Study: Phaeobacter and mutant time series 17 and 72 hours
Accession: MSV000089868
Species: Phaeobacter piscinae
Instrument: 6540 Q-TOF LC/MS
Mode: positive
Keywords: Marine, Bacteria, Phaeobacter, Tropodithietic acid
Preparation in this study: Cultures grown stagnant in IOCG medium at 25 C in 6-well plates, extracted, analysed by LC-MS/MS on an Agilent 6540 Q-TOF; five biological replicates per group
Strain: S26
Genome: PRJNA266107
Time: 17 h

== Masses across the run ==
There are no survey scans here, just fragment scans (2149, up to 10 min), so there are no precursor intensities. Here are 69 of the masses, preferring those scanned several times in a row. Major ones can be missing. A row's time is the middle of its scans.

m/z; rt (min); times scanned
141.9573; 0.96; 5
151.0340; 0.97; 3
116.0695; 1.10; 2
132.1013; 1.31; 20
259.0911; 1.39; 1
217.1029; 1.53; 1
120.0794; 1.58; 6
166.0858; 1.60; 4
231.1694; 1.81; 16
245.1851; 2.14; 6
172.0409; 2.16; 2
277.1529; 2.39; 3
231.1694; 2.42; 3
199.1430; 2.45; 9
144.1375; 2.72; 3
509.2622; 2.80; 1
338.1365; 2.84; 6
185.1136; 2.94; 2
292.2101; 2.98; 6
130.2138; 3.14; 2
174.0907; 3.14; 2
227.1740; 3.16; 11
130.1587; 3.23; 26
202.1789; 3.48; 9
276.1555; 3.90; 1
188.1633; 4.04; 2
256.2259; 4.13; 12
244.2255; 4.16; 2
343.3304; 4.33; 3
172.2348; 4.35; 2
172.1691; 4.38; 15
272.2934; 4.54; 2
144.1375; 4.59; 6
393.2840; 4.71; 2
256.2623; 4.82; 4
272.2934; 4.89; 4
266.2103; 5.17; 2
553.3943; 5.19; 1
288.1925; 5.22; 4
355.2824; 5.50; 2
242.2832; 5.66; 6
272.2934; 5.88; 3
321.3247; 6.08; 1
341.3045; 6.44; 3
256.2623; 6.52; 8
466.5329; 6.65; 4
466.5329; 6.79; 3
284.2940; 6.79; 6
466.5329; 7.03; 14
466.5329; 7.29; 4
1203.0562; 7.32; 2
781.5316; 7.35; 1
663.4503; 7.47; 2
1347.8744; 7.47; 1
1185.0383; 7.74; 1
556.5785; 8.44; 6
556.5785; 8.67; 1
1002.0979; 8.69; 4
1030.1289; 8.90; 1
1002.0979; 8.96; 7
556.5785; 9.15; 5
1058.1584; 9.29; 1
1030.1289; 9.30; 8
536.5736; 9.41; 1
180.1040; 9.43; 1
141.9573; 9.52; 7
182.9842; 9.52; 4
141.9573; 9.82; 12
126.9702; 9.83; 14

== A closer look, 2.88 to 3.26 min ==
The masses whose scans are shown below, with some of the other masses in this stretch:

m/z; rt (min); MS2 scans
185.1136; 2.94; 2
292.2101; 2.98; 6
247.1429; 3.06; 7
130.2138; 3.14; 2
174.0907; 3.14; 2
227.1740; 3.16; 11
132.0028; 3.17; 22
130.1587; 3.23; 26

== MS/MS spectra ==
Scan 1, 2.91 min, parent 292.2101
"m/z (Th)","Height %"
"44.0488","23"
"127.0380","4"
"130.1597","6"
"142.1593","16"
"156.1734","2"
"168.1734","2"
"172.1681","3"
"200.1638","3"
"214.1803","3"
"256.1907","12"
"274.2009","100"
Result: Ion C14H30NO5+, likely [M+H]+ of C14H29NO5; structure open. Confidence 0.99. Likely class: Organooxygen compounds.
Peaks:
- 44.0488 C2H6N+
- 130.1597 C8H20N+ (C6H10O5 lost)
- 142.1593 C9H20N+ (C5H10O5 lost)
- 256.1907 C14H26NO3+ (2 H2O lost)
- 274.2009 C14H28NO4+ (H2O lost)

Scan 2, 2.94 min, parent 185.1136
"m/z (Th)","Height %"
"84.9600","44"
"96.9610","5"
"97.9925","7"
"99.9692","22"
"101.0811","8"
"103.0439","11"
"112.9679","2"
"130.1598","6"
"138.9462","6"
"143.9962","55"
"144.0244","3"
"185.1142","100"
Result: Likely inorganic or metal-containing ion. This scan alone may not settle the call. Confidence 0.76.

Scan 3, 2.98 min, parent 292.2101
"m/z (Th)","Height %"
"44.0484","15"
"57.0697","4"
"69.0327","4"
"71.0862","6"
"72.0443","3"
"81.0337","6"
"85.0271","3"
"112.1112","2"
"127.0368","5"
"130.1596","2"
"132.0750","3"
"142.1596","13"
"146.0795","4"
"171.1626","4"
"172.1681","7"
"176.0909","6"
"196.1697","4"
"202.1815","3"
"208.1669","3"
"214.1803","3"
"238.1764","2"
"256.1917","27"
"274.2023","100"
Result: Ion C14H30NO5+, likely [M+H]+ of C14H29NO5; structure open. Confidence 0.97. Likely class: Organooxygen compounds.
Peaks:
- 44.0484 C2H6N+
- 57.0697 C4H9+
- 71.0862 C5H11+
- 81.0337 C5H5O+
- 142.1596 C9H20N+ (C5H10O5 lost)
- 176.0909 C7H14NO4+ (C7H16O lost)
- 256.1917 C14H26NO3+ (2 H2O lost)
- 274.2023 C14H28NO4+ (H2O lost)

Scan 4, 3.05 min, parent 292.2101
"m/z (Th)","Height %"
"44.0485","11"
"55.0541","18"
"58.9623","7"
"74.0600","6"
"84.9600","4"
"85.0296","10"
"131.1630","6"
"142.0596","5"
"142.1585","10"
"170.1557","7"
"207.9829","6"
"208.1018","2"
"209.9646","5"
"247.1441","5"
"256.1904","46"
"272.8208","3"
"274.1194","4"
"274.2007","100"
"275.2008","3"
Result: Ion C14H30NO5+, likely [M+H]+ of C14H29NO5; structure open. Confidence 0.94. Likely class: Organooxygen compounds.
Peaks:
- 44.0485 C2H6N+
- 55.0541 C4H7+
- 74.0600 C3H8NO+
- 142.1585 C9H20N+ (C5H10O5 lost)
- 256.1904 C14H26NO3+ (2 H2O lost)
- 274.2007 C14H28NO4+ (H2O lost)

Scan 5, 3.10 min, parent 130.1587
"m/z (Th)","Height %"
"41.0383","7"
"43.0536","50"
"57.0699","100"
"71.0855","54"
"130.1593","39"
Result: Composition C8H20N+; not identified further. Confidence 1.00. Likely class: Organonitrogen compounds.
Peaks:
- 41.0383 C3H5+
- 43.0536 C3H7+ (C5H13N lost)
- 57.0699 C4H9+ (C4H11N lost)
- 71.0855 C5H11+ (C3H9N lost)
- 130.1593 C8H20N+ precursor

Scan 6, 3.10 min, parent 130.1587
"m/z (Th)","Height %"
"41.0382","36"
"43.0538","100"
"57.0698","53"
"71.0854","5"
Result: Composition C8H20N+; not identified further. Confidence 1.00. Likely class: Organonitrogen compounds.
Peaks:
- 41.0382 C3H5+
- 43.0538 C3H7+ (C5H13N lost)
- 57.0698 C4H9+ (C4H11N lost)
- 71.0854 C5H11+ (C3H9N lost)

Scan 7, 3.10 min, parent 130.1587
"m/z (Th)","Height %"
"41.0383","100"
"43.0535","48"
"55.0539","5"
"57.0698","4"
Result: Composition C8H20N+; not identified further. Confidence 1.00. Likely class: Organonitrogen compounds.
Peaks:
- 41.0383 C3H5+
- 43.0535 C3H7+ (C5H13N lost)
- 55.0539 C4H7+

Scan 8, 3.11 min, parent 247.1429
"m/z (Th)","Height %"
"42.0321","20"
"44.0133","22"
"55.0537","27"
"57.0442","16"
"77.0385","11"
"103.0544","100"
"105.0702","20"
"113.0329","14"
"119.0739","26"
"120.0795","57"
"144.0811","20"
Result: Tentative composition C14H19N2O2+. Confidence 0.74.
Peaks:
- 44.0133 CH2NO+
- 55.0537 C4H7+ (C10H12N2O2 lost)
- 57.0442 C2H5N2+ (C12H14O2 lost)
- 77.0385 C6H5+ (C8H14N2O2 lost)
- 103.0544 C8H7+ (C6H12N2O2 lost)
- 105.0702 C8H9+ (C6H10N2O2 lost)
- 119.0739 C8H9N+•
- 120.0795 C8H10N+ (C6H9NO2 lost)
- 144.0811 C10H10N+ (C4H9NO2 lost)

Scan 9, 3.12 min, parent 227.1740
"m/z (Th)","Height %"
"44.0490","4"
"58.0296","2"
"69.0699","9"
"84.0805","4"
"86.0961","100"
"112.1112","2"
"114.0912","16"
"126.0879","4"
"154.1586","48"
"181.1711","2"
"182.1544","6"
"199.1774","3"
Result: Composition C12H23N2O2+; not identified further. Confidence 1.00. Likely class: Carboxylic acids and derivatives.
Peaks:
- 69.0699 C5H9+ (C7H14N2O2 lost)
- 84.0805 C5H10N+ (C7H13NO2 lost)
- 86.0961 C5H12N+ (C7H11NO2 lost)
- 114.0912 C6H12NO+ (C6H11NO lost)
- 154.1586 C10H20N+ (C2H3NO2 lost)
- 182.1544 C11H20NO+ (CH3NO lost)

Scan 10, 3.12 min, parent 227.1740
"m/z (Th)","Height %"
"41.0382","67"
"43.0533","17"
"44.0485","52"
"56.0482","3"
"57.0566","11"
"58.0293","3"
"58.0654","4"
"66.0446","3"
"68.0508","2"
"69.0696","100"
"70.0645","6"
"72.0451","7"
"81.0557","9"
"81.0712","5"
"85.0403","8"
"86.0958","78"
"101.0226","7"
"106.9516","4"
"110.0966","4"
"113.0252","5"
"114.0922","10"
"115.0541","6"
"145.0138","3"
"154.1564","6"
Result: Ion C12H23N2O2+, likely [M+H]+ of C12H22N2O2; structure open. Confidence 0.97.
Peaks:
- 41.0382 C3H5+ (C9H18N2O2 lost)
- 43.0533 C3H7+ (C9H16N2O2 lost)
- 44.0485 C2H6N+ (C10H17NO2 lost)
- 69.0696 C5H9+ (C7H14N2O2 lost)
- 70.0645 C4H8N+ (C8H15NO2 lost)
- 72.0451 C3H6NO+ (C9H17NO lost)
- 85.0403 C3H5N2O+ (C9H18O lost)
- 86.0958 C5H12N+ (C7H11NO2 lost)
- 114.0922 C6H12NO+ (C6H11NO lost)
- 115.0541 C9H7+
Candidates for C12H22N2O2 [M+H]+, with the chance of each:
- 0.15 Cyclo(L-leucyl-leucyl), CC(C)CC1NC(=O)C(CC(C)C)NC1=O
- 0.10 Cyclo-(Leu-Ile), CCC(C)C1N=C(O)C(CC(C)C)N=C1O
- 0.75 something else

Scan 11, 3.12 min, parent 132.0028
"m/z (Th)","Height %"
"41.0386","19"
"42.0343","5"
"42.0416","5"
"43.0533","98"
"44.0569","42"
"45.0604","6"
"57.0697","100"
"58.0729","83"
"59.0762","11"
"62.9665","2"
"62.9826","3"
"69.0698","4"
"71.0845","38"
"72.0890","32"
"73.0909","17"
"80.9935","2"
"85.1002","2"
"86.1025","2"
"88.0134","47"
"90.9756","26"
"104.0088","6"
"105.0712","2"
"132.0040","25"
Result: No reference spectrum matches. Formula: undetermined. Neutral losses: CO2 to 88.0134.

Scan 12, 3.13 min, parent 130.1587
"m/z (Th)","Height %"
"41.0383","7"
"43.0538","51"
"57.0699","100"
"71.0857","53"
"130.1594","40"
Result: Composition C8H20N+; not identified further. Confidence 1.00. Likely class: Organonitrogen compounds.
Peaks:
- 41.0383 C3H5+
- 43.0538 C3H7+ (C5H13N lost)
- 57.0699 C4H9+ (C4H11N lost)
- 71.0857 C5H11+ (C3H9N lost)
- 130.1594 C8H20N+ precursor

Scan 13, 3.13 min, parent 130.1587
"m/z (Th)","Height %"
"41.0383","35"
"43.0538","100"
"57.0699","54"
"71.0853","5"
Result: Composition C8H20N+; not identified further. Confidence 1.00.
Peaks:
- 41.0383 C3H5+
- 43.0538 C3H7+ (C5H13N lost)
- 57.0699 C4H9+ (C4H11N lost)
- 71.0853 C5H11+ (C3H9N lost)

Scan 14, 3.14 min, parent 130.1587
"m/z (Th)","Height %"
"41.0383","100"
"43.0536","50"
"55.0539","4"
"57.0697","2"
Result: Composition C8H20N+; not identified further. Confidence 1.00.
Peaks:
- 41.0383 C3H5+
- 43.0536 C3H7+ (C5H13N lost)

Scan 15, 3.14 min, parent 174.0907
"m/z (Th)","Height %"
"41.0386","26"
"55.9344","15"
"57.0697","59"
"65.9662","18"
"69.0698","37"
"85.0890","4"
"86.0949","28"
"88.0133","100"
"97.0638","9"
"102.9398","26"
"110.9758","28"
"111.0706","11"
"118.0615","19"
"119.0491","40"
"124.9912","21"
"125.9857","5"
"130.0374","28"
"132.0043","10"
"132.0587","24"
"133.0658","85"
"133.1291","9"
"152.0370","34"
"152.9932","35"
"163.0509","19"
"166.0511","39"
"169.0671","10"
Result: Tentative composition C11H12NO+. Much of the strong signal is not assigned to this ion.

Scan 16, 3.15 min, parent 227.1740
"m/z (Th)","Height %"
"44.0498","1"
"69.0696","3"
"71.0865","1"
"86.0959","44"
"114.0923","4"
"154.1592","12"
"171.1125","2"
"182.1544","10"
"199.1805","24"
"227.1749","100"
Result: Composition C12H23N2O2+; not identified further. Confidence 1.00. Likely class: Carboxylic acids and derivatives.
Peaks:
- 69.0696 C5H9+ (C7H14N2O2 lost)
- 86.0959 C5H12N+ (C7H11NO2 lost)
- 154.1592 C10H20N+ (C2H3NO2 lost)
- 171.1125 C8H15N2O2+ (C4H8 lost)
- 182.1544 C11H20NO+ (CH3NO lost)
- 199.1805 C11H23N2O+ (CO lost)
- 227.1749 C12H23N2O2+ precursor

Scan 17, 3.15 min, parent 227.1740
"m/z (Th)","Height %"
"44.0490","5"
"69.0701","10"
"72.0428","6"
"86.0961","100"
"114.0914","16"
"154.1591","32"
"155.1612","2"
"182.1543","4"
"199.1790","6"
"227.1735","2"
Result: Composition C12H23N2O2+; not identified further. Confidence 1.00. Likely class: Carboxylic acids and derivatives.
Peaks:
- 44.0490 C2H6N+ (C10H17NO2 lost)
- 69.0701 C5H9+ (C7H14N2O2 lost)
- 86.0961 C5H12N+ (C7H11NO2 lost)
- 114.0914 C6H12NO+ (C6H11NO lost)
- 154.1591 C10H20N+ (C2H3NO2 lost)
- 182.1543 C11H20NO+ (CH3NO lost)
- 199.1790 C11H23N2O+ (CO lost)
- 227.1735 C12H23N2O2+ precursor

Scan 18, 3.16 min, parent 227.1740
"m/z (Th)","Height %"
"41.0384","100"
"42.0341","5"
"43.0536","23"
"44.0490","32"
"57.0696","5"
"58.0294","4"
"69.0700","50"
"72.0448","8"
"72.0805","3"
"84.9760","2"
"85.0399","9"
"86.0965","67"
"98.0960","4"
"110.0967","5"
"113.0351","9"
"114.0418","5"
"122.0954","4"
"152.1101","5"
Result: Ion C12H23N2O2+, likely [M+H]+ of C12H22N2O2; structure open. Confidence 0.99. Likely class: Carboxylic acids and derivatives.
Peaks:
- 41.0384 C3H5+ (C9H18N2O2 lost)
- 42.0341 C2H4N+ (C10H19NO2 lost)
- 43.0536 C3H7+ (C9H16N2O2 lost)
- 44.0490 C2H6N+ (C10H17NO2 lost)
- 57.0696 C4H9+ (C8H14N2O2 lost)
- 69.0700 C5H9+ (C7H14N2O2 lost)
- 72.0448 C3H6NO+ (C9H17NO lost)
- 85.0399 C3H5N2O+ (C9H18O lost)
- 86.0965 C5H12N+ (C7H11NO2 lost)
- 110.0967 C7H12N+ (C5H11NO2 lost)
- 113.0351 C4H5N2O2+ (C8H18 lost)
Candidates for C12H22N2O2 [M+H]+, with the chance of each:
- 0.15 Cyclo(L-leucyl-leucyl), CC(C)CC1NC(=O)C(CC(C)C)NC1=O
- 0.10 Cyclo-(Leu-Ile), CCC(C)C1N=C(O)C(CC(C)C)N=C1O
- 0.75 something else

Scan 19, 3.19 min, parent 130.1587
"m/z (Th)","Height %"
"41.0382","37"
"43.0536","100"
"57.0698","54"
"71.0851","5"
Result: Composition C8H20N+; not identified further. Confidence 1.00. Likely class: Organonitrogen compounds.
Peaks:
- 41.0382 C3H5+
- 43.0536 C3H7+ (C5H13N lost)
- 57.0698 C4H9+ (C4H11N lost)
- 71.0851 C5H11+ (C3H9N lost)

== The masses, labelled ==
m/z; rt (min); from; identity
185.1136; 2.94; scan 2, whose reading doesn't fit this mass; unlabelled
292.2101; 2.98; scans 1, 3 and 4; probably C14H29NO5 [M+H]+
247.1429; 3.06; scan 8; tentatively C14H19N2O2+
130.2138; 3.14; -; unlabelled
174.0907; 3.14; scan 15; tentatively C11H12NO+ (the spectrum may be mixed)
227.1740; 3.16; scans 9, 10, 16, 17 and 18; probably C12H22N2O2 [M+H]+
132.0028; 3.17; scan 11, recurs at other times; unlabelled (perhaps background, or a peak's tail)
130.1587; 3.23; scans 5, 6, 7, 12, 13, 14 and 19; C8H20N+